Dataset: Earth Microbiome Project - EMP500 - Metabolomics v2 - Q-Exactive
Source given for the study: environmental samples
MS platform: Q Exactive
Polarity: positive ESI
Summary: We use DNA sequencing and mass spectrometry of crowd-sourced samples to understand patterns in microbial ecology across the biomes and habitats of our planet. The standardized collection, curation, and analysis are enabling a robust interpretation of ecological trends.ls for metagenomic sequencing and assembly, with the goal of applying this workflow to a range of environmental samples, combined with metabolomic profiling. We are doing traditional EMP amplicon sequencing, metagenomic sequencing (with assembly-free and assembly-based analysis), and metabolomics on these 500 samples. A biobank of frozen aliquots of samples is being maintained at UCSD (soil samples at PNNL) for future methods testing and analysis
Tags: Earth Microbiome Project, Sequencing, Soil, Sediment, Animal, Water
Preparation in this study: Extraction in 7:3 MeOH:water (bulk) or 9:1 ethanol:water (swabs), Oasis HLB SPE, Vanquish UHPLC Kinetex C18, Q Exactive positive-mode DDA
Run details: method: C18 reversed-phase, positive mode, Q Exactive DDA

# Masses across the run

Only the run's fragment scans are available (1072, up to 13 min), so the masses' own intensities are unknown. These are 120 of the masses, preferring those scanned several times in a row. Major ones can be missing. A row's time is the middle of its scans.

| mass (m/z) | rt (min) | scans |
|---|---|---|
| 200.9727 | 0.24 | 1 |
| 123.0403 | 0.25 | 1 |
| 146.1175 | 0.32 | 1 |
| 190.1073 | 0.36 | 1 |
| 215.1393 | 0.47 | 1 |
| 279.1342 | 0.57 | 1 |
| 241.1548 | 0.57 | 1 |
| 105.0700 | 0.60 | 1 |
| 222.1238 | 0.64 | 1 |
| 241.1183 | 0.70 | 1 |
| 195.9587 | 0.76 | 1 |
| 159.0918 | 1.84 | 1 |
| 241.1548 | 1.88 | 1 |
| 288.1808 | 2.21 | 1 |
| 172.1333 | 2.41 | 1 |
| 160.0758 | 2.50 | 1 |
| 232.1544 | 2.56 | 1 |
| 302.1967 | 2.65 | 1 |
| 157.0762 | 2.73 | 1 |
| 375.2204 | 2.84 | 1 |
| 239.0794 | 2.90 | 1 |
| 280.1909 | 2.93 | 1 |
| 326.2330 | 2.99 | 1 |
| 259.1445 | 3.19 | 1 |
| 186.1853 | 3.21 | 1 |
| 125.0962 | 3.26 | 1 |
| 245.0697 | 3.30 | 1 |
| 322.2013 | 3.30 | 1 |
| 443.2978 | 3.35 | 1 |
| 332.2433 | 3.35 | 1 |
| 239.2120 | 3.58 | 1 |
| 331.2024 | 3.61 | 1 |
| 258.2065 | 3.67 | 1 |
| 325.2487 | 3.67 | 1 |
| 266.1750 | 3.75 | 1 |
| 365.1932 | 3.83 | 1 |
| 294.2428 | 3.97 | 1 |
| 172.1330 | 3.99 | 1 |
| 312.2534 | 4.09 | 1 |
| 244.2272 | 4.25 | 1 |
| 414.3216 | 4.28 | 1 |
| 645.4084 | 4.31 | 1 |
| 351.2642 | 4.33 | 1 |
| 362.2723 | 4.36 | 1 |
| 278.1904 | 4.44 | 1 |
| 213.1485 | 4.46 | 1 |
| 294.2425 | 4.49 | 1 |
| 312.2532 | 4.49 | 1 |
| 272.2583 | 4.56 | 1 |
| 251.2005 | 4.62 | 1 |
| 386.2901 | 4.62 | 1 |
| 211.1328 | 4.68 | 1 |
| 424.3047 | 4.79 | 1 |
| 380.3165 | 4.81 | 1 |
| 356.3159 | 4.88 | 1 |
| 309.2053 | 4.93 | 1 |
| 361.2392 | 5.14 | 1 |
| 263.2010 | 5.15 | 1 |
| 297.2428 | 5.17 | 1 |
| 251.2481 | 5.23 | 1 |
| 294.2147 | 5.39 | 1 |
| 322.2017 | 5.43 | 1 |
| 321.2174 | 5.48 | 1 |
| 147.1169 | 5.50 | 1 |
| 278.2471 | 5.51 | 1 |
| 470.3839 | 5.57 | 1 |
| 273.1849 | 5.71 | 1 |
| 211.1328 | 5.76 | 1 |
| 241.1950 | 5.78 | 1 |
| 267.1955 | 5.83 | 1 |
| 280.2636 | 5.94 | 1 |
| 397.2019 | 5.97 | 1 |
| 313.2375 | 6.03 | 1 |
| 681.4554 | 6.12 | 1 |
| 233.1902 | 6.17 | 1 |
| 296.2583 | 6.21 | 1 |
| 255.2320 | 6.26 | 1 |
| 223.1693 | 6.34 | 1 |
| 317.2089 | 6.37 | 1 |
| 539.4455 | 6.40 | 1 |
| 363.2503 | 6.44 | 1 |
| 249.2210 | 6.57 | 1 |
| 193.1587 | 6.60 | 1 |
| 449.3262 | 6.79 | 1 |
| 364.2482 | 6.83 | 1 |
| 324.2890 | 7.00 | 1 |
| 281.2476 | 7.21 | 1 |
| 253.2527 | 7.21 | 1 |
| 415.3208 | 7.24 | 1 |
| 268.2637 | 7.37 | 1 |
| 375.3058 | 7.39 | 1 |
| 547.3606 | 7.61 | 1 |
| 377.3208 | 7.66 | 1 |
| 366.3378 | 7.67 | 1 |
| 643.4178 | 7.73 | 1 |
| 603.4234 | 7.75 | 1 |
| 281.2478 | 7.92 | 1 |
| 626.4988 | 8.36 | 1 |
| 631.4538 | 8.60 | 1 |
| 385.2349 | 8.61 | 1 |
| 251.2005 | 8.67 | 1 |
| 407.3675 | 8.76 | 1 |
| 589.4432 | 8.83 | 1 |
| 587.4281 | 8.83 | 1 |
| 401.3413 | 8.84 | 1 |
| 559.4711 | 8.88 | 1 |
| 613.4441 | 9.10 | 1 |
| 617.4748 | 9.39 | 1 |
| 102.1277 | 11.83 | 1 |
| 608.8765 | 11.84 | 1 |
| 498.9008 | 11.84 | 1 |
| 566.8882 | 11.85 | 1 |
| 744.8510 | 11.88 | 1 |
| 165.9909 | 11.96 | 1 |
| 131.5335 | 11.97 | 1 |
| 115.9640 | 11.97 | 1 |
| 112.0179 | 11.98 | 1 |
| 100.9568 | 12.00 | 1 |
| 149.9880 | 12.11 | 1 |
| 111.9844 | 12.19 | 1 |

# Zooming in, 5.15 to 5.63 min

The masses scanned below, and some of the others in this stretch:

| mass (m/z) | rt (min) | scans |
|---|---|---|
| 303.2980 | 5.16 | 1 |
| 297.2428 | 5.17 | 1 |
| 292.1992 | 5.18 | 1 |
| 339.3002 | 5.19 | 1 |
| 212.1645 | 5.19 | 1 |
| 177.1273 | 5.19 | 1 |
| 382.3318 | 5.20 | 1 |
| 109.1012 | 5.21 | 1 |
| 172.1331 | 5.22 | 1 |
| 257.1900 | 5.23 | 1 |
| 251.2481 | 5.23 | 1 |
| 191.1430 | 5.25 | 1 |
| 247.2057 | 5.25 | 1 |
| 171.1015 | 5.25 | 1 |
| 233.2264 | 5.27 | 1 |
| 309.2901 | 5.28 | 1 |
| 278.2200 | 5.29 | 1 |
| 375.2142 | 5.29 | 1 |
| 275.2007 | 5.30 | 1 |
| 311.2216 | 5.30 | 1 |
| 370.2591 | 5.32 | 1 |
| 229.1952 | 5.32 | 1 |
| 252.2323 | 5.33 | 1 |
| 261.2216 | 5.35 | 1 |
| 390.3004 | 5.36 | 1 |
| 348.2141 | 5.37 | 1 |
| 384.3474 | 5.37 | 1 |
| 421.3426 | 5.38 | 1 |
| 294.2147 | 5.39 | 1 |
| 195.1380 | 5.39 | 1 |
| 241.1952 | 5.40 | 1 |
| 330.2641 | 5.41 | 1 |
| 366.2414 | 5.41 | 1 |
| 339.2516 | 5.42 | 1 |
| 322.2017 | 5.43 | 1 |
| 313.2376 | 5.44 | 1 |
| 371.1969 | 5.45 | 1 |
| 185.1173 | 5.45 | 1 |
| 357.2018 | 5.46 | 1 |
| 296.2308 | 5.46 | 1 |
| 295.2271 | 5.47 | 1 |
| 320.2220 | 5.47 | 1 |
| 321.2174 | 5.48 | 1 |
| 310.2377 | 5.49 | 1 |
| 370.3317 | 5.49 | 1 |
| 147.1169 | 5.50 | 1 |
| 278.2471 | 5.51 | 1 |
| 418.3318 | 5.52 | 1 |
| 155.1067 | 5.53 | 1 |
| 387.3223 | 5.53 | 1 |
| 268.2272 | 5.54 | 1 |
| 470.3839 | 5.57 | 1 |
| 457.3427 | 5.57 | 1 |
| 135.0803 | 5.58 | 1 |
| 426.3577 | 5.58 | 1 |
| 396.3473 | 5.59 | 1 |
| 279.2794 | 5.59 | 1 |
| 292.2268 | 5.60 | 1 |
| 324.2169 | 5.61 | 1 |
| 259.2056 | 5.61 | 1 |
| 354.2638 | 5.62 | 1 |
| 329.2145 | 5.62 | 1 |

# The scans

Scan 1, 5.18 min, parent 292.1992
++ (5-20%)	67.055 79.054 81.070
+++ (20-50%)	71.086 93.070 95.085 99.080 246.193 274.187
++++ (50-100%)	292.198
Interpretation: Best ion formula, uncertain: C18H27O3+. The selected precursor is its M+1 isotope peak.

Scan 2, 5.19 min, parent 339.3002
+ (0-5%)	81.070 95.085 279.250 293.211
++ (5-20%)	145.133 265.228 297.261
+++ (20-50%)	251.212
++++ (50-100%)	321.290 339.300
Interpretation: C20H39N2O2+ fits the precursor's mass; [M+H]+ of C20H38N2O2. Structure not assigned.
Assigned peaks: 81.070 C6H9+; 95.085 C7H11+; 145.133 C7H17N2O+; 251.212 C15H27N2O+; 265.228 C16H29N2O+; 321.290 C20H37N2O+; 339.300 precursor

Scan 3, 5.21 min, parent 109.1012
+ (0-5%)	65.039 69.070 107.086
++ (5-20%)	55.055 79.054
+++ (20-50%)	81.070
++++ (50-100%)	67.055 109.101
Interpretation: Composition C8H13+; not identified further.
Assigned peaks: 55.055 C4H7+; 67.055 C5H7+; 79.054 C6H7+; 81.070 C6H9+; 109.101 precursor

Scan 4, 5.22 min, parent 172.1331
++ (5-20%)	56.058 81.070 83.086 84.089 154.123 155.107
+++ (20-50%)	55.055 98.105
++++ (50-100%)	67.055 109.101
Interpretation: Composition C9H18NO2+; not identified further.
Assigned peaks: 55.055 C4H7+; 67.055 C5H7+; 81.070 C6H9+; 83.086 C6H11+; 109.101 C8H13+; 154.123 C9H16NO+; 155.107 C9H15O2+

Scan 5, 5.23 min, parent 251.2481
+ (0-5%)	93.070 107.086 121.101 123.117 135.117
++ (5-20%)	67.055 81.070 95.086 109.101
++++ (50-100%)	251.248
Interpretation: Best ion formula, uncertain: C16H31N2+. Another ion of the same compound would help confirm this.
Assigned peaks: 67.055 C5H7+; 81.070 C6H9+; 93.070 C7H9+; 95.086 C7H11+; 107.086 C8H11+; 109.101 C8H13+; 123.117 C9H15+; 135.117 C10H15+; 251.248 precursor

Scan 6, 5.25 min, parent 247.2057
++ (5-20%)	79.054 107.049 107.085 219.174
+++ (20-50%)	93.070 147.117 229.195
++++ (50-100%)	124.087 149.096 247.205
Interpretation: Composition C17H27O+; not identified further.
Assigned peaks: 79.054 C6H7+; 93.070 C7H9+; 107.049 C7H7O+; 107.085 C8H11+; 147.117 C11H15+; 149.096 C10H13O+; 219.174 C15H23O+; 229.195 C17H25+; 247.205 precursor

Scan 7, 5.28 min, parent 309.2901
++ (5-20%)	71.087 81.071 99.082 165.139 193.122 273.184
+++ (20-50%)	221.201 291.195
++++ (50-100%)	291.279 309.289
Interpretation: C19H37N2O+; most likely C19H36N2O as [M+H]+. No structure assigned.
Assigned peaks: 165.139 C10H17N2+; 221.201 C14H25N2+; 291.279 C19H35N2+; 309.289 precursor

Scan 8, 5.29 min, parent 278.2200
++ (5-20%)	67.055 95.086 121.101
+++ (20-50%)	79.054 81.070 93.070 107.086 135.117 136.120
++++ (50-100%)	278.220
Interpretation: Composition C18H29O2+; not identified further. Class: Fatty Acyls. The selected precursor is its M+1 isotope peak.

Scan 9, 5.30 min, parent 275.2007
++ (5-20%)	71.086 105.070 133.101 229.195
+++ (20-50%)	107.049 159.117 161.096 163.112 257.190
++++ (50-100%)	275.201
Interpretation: Composition C18H27O2+; not identified further.
Assigned peaks: 71.086 C5H11+; 105.070 C8H9+; 107.049 C7H7O+; 133.101 C10H13+; 159.117 C12H15+; 161.096 C11H13O+; 163.112 C11H15O+; 229.195 C17H25+; 257.190 C18H25O+; 275.201 precursor

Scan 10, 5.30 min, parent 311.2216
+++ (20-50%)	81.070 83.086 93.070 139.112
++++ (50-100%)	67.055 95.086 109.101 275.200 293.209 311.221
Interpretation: Composition C18H31O4+; not identified further.
Assigned peaks: 67.055 C5H7+; 81.070 C6H9+; 83.086 C6H11+; 93.070 C7H9+; 95.086 C7H11+; 109.101 C8H13+; 139.112 C9H15O+; 275.200 C18H27O2+; 311.221 precursor

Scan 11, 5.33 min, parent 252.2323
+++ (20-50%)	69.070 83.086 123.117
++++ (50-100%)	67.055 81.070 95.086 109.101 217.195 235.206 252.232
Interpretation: A weak lead: FA 16:2 amide, C16H29NO, [M+H]+.
Assigned peaks: 67.055 C5H7+; 69.070 C5H9+; 81.070 C6H9+; 83.086 C6H11+; 95.086 C7H11+; 109.101 C8H13+; 123.117 C9H15+; 217.195 C16H25+; 235.206 C16H27O+; 252.232 precursor

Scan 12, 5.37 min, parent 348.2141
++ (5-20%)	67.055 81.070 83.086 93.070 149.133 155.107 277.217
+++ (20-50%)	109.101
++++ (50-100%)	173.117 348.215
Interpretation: Low-mass fragments fit 173.117 C9H17O3+, 155.107 C9H15O2+, 149.133 C11H17+, 109.101 C8H13+, 93.070 C7H9+, 83.086 C6H11+, 81.070 C6H9+, 67.055 C5H7+. No formula scored well. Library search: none.

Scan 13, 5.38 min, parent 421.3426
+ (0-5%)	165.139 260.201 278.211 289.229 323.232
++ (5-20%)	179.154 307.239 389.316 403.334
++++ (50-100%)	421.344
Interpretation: Composition C25H45N2O3+; not identified further.
Assigned peaks: 165.139 C10H17N2+; 179.154 C11H19N2+; 260.201 C17H26NO+; 278.211 C17H28NO2+; 323.232 C18H31N2O3+; 389.316 C24H41N2O2+; 421.344 precursor

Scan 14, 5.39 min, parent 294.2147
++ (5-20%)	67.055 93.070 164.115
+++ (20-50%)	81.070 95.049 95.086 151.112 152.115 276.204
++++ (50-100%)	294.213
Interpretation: Composition C18H29O3+; not identified further. Class: Fatty Acyls. The selected precursor is its M+1 isotope peak.

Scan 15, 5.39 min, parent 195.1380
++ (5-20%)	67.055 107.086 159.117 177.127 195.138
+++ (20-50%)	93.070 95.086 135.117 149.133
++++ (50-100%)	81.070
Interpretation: Composition C12H19O2+; not identified further.
Assigned peaks: 67.055 C5H7+; 81.070 C6H9+; 93.070 C7H9+; 95.086 C7H11+; 107.086 C8H11+; 135.117 C10H15+; 149.133 C11H17+; 159.117 C12H15+; 177.127 C12H17O+; 195.138 precursor

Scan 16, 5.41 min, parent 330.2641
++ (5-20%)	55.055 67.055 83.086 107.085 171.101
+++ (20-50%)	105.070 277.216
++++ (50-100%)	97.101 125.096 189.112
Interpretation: C18H36NO4+; most likely C18H32O4 as [M+NH4]+. No structure assigned.
Assigned peaks: 55.055 C4H7+; 67.055 C5H7+; 83.086 C6H11+; 97.101 C7H13+; 105.070 C8H9+; 107.085 C8H11+; 125.096 C8H13O+; 171.101 C9H15O3+; 189.112 C9H17O4+; 277.216 C18H29O2+

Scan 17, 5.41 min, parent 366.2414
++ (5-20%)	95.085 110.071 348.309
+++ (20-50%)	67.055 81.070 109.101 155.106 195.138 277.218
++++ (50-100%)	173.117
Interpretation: Best ion formula, uncertain: C24H32NO2+. A better scan would help confirm this.
Assigned peaks: 67.055 C5H7+; 81.070 C6H9+; 95.085 C7H11+; 109.101 C8H13+; 155.106 C9H15O2+; 195.138 C12H19O2+

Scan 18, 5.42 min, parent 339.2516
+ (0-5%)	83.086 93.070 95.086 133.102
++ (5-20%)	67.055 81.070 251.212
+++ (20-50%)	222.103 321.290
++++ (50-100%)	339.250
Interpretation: Low-mass fragments fit 133.102 C10H13+, 95.086 C7H11+, 93.070 C7H9+, 83.086 C6H11+, 81.070 C6H9+. No formula scored well. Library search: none.

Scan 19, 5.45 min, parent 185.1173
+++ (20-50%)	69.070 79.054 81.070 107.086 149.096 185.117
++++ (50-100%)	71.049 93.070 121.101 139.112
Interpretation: Composition C10H17O3+; not identified further.
Assigned peaks: 69.070 C5H9+; 71.049 C4H7O+; 79.054 C6H7+; 81.070 C6H9+; 93.070 C7H9+; 107.086 C8H11+; 139.112 C9H15O+; 149.096 C10H13O+; 185.117 precursor

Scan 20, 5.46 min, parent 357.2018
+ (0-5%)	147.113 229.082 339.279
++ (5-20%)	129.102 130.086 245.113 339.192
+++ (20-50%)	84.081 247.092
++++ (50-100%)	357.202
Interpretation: Comes out with scan 16, and the two masses fit one molecule, C18H32O4, as [M+NH4]+ there and [M+2Na-H]+ here. From this scan alone: C17H29N2O6+; most likely C17H28N2O6 as [M+H]+. No structure assigned. Class: Carboxylic acids and derivatives.
Assigned peaks: 84.081 C5H10N+; 129.102 C6H13N2O+; 130.086 C6H12NO2+; 147.113 C6H15N2O2+; 229.082 C9H13N2O5+; 245.113 C10H17N2O5+; 247.092 C9H15N2O6+; 339.192 C17H27N2O5+; 357.202 precursor
Possible structures for C17H28N2O6 [M+H]+ (probability): C=C(C)C=CC(O)C(O)C(O)C(OC)C(=O)NC1CCCCNC1=O 0.07; COC(C(=O)NC1CCCCNC1=O)C(O)C(O)C(O)C#CC(C)C 0.06; not listed 0.87

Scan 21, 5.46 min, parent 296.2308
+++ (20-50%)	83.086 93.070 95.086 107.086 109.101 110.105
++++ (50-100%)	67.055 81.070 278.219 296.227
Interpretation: Composition C18H31O3+; not identified further. The selected precursor is its M+1 isotope peak.

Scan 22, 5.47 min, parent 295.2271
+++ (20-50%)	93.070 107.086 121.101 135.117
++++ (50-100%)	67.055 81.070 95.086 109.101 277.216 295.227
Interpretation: Composition C18H31O3+; not identified further.
Assigned peaks: 67.055 C5H7+; 81.070 C6H9+; 93.070 C7H9+; 95.086 C7H11+; 107.086 C8H11+; 109.101 C8H13+; 135.117 C10H15+; 277.216 C18H29O2+; 295.227 precursor

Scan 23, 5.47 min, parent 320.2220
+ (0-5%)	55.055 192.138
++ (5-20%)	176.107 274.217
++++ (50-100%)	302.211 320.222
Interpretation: Composition C19H30NO3+; not identified further.
Assigned peaks: 176.107 C11H14NO+; 274.217 C18H28NO+; 302.211 C19H28NO2+; 320.222 precursor

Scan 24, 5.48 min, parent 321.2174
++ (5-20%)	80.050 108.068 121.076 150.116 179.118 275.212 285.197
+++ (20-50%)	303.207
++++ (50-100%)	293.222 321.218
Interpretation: Composition C18H29N2O3+; not identified further.
Assigned peaks: 80.050 C5H6N+; 108.068 C6H8N2+•; 121.076 C7H9N2+; 179.118 C10H15N2O+; 275.212 C17H27N2O+; 285.197 C18H25N2O+; 293.222 C17H29N2O2+; 303.207 C18H27N2O2+; 321.218 precursor

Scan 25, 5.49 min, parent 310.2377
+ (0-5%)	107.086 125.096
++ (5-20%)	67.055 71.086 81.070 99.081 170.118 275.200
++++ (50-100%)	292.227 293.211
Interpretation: Composition C18H32NO3+; not identified further.
Assigned peaks: 67.055 C5H7+; 71.086 C5H11+; 81.070 C6H9+; 99.081 C6H11O+; 107.086 C8H11+; 125.096 C8H13O+; 170.118 C9H16NO2+; 275.200 C18H27O2+; 292.227 C18H30NO2+; 293.211 C18H29O3+

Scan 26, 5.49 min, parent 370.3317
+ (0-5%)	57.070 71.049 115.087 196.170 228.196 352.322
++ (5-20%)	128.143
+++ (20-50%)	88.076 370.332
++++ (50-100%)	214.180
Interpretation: Composition C22H44NO3+; not identified further.
Assigned peaks: 88.076 C4H10NO+; 128.143 C8H18N+; 214.180 C12H24NO2+; 370.332 precursor

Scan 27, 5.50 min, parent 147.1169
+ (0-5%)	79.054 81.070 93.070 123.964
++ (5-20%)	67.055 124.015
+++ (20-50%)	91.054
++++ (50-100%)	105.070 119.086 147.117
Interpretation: Composition C11H15+; not identified further.
Assigned peaks: 67.055 C5H7+; 79.054 C6H7+; 81.070 C6H9+; 91.054 C7H7+; 93.070 C7H9+; 105.070 C8H9+; 119.086 C9H11+; 147.117 precursor

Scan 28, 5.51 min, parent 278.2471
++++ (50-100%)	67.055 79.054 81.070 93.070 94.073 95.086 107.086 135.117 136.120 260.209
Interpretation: Composition C18H32NO+; not identified further. A better scan would help confirm this.
Assigned peaks: 67.055 C5H7+; 79.054 C6H7+; 81.070 C6H9+; 93.070 C7H9+; 95.086 C7H11+; 107.086 C8H11+; 135.117 C10H15+

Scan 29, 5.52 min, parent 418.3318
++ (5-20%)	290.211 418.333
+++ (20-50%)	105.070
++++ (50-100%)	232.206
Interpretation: C26H44NO3+; most likely C26H43NO3 as [M+H]+. No structure assigned.
Assigned peaks: 105.070 C8H9+; 232.206 C16H26N+; 290.211 C18H28NO2+; 418.333 precursor

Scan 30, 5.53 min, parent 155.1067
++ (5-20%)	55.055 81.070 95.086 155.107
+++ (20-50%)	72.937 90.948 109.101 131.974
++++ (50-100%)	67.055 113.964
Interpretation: C9H15O2+; most likely C9H14O2 as [M+H]+. No structure assigned.
Assigned peaks: 55.055 C4H7+; 67.055 C5H7+; 81.070 C6H9+; 95.086 C7H11+; 109.101 C8H13+; 155.107 precursor

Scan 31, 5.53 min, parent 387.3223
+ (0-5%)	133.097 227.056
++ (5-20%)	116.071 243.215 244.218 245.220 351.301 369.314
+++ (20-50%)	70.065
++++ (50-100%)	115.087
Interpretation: [M+H]+ of C21H42N2O4; a weak lead is 3-hydroxyhexadecanoyl ornithine, CCCCCCCCCCCCCC(O)CC(=O)NC(CCCN)C(=O)O or something close to it. Class: Carboxylic acids and derivatives.
Assigned peaks: 70.065 C4H8N+; 115.087 C5H11N2O+; 116.071 C5H10NO2+; 351.301 C21H39N2O2+

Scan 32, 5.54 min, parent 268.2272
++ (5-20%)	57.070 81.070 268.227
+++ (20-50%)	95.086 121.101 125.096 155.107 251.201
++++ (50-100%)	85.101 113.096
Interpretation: Composition C16H30NO2+; not identified further.
Assigned peaks: 57.070 C4H9+; 81.070 C6H9+; 85.101 C6H13+; 95.086 C7H11+; 113.096 C7H13O+; 125.096 C8H13O+; 155.107 C9H15O2+; 251.201 C16H27O2+; 268.227 precursor

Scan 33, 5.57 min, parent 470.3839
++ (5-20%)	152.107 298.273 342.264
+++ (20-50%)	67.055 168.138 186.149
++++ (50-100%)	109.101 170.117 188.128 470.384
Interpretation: Best ion formula, uncertain: C27H52NO5+.
Assigned peaks: 67.055 C5H7+; 109.101 C8H13+; 152.107 C9H14NO+; 168.138 C10H18NO+; 170.117 C9H16NO2+; 186.149 C10H20NO2+; 188.128 C9H18NO3+; 298.273 C18H36NO2+; 342.264 C19H36NO4+; 470.384 precursor

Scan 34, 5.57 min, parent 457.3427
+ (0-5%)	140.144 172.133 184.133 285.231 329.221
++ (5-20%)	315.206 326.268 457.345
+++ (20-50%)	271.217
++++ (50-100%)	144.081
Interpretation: C28H45N2O3+; most likely C28H44N2O3 as [M+H]+. No structure assigned. Class: Indoles and derivatives.
Assigned peaks: 144.081 C10H10N+; 271.217 C18H27N2+; 315.206 C19H27N2O2+; 326.268 C19H36NO3+; 457.345 precursor

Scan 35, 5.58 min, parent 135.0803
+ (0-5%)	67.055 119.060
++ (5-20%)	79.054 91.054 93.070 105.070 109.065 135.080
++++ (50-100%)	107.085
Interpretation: Composition C9H11O+; not identified further. Class: Benzene and substituted derivatives.
Assigned peaks: 79.054 C6H7+; 91.054 C7H7+; 93.070 C7H9+; 105.070 C8H9+; 107.085 C8H11+; 109.065 C7H9O+; 135.080 precursor

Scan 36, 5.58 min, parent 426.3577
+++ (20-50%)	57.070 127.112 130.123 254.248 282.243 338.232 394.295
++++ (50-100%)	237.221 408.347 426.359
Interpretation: Composition C25H48NO4+; not identified further.
Assigned peaks: 57.070 C4H9+; 127.112 C8H15O+; 130.123 C7H16NO+; 237.221 C16H29O+; 254.248 C16H32NO+; 282.243 C17H32NO2+; 408.347 C25H46NO3+; 426.359 precursor

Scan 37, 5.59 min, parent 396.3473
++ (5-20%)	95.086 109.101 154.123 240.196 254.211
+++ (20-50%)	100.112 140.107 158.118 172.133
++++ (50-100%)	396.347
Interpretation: Composition C24H46NO3+; not identified further.
Assigned peaks: 95.086 C7H11+; 100.112 C6H14N+; 109.101 C8H13+; 140.107 C8H14NO+; 154.123 C9H16NO+; 158.118 C8H16NO2+; 172.133 C9H18NO2+; 240.196 C14H26NO2+; 254.211 C15H28NO2+; 396.347 precursor

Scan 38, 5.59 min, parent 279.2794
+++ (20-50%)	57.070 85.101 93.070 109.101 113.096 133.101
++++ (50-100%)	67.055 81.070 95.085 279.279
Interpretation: Best ion formula, uncertain: C18H35N2+.
Assigned peaks: 57.070 C4H9+; 67.055 C5H7+; 81.070 C6H9+; 85.101 C6H13+; 93.070 C7H9+; 95.085 C7H11+; 109.101 C8H13+; 133.101 C10H13+; 279.279 precursor

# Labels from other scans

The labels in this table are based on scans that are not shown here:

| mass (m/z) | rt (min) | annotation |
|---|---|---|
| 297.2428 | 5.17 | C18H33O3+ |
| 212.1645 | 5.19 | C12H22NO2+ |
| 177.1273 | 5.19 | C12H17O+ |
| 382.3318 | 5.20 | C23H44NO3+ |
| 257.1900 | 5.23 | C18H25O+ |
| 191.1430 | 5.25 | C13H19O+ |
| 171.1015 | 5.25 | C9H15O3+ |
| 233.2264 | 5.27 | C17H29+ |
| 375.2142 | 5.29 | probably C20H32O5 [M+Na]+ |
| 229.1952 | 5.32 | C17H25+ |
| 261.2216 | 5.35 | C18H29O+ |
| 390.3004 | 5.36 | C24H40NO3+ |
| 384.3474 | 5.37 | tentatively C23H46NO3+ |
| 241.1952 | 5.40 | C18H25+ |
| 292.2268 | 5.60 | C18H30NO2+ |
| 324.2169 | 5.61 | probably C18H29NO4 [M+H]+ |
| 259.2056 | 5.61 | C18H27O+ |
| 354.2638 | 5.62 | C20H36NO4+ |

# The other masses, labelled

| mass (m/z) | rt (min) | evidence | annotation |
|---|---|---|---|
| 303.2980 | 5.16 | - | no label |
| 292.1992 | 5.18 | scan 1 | perhaps an isotope peak of C18H27O3+ |
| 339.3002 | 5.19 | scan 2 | probably C20H38N2O2 [M+H]+ |
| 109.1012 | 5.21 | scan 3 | C8H13+ |
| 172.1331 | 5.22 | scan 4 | C9H18NO2+ |
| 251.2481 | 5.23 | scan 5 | tentatively C16H31N2+ |
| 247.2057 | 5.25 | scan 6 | C17H27O+ |
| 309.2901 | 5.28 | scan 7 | probably C19H36N2O [M+H]+ |
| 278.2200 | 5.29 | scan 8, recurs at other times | perhaps an isotope peak of C18H29O2+ (perhaps background, or a peak's tail) |
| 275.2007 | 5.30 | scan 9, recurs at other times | C18H27O2+ (perhaps background, or a peak's tail) |
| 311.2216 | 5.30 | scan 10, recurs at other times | C18H31O4+ (perhaps background, or a peak's tail) |
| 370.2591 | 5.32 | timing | probably [M+NH4]+ of the molecule that gives 375.2142 (C20H32O5) |
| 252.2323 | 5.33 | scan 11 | tentatively FA 16:2 amide, C16H29NO [M+H]+ |
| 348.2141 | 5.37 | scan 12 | no label |
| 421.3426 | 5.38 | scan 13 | C25H45N2O3+ |
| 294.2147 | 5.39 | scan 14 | perhaps an isotope peak of C18H29O3+ |
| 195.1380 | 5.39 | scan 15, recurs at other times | C12H19O2+ (perhaps background, or a peak's tail) |
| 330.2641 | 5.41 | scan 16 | probably C18H32O4 [M+NH4]+ |
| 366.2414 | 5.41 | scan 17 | tentatively C24H32NO2+ |
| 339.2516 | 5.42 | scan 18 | no label |
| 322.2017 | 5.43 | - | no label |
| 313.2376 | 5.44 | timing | probably [M+H]+ of the molecule that gives 330.2641 (C18H32O4) |
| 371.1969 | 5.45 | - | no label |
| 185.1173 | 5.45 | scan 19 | C10H17O3+ |
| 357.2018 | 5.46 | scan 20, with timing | probably C17H28N2O6 [M+H]+, though it may just be [M+2Na-H]+ of the molecule that gives 330.2641 (C18H32O4) |
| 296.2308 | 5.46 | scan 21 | perhaps an isotope peak of C18H31O3+ |
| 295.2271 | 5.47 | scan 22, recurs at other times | C18H31O3+ (perhaps background, or a peak's tail) |
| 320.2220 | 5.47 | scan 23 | C19H30NO3+ |
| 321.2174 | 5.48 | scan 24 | C18H29N2O3+ |
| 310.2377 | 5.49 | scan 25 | C18H32NO3+ |
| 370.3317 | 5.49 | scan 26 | C22H44NO3+ |
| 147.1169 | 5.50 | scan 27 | C11H15+ |
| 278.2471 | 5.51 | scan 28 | probably C18H32NO+ |
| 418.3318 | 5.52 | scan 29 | probably C26H43NO3 [M+H]+ |
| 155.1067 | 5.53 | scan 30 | probably C9H14O2 [M+H]+ |
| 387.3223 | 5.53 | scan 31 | tentatively 3-hydroxyhexadecanoyl ornithine or an isomer, C21H42N2O4 [M+H]+ |
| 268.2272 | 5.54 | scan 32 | C16H30NO2+ |
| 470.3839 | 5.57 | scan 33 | tentatively C27H52NO5+ |
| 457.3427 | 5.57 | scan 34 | probably C28H44N2O3 [M+H]+ |
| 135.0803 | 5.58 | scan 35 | C9H11O+ |
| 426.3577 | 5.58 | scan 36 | C25H48NO4+ |
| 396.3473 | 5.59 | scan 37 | C24H46NO3+ |
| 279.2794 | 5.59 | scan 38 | tentatively C18H35N2+ |
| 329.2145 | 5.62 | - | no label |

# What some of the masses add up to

- At 5.29 min, 2 masses probably come from one molecule, C20H32O5: 375.2142 [M+Na]+ and 370.2591 [M+NH4]+.
- At 5.41 min, 2 masses probably come from one molecule, C18H32O4: 330.2641 [M+NH4]+ and 313.2376 [M+H]+.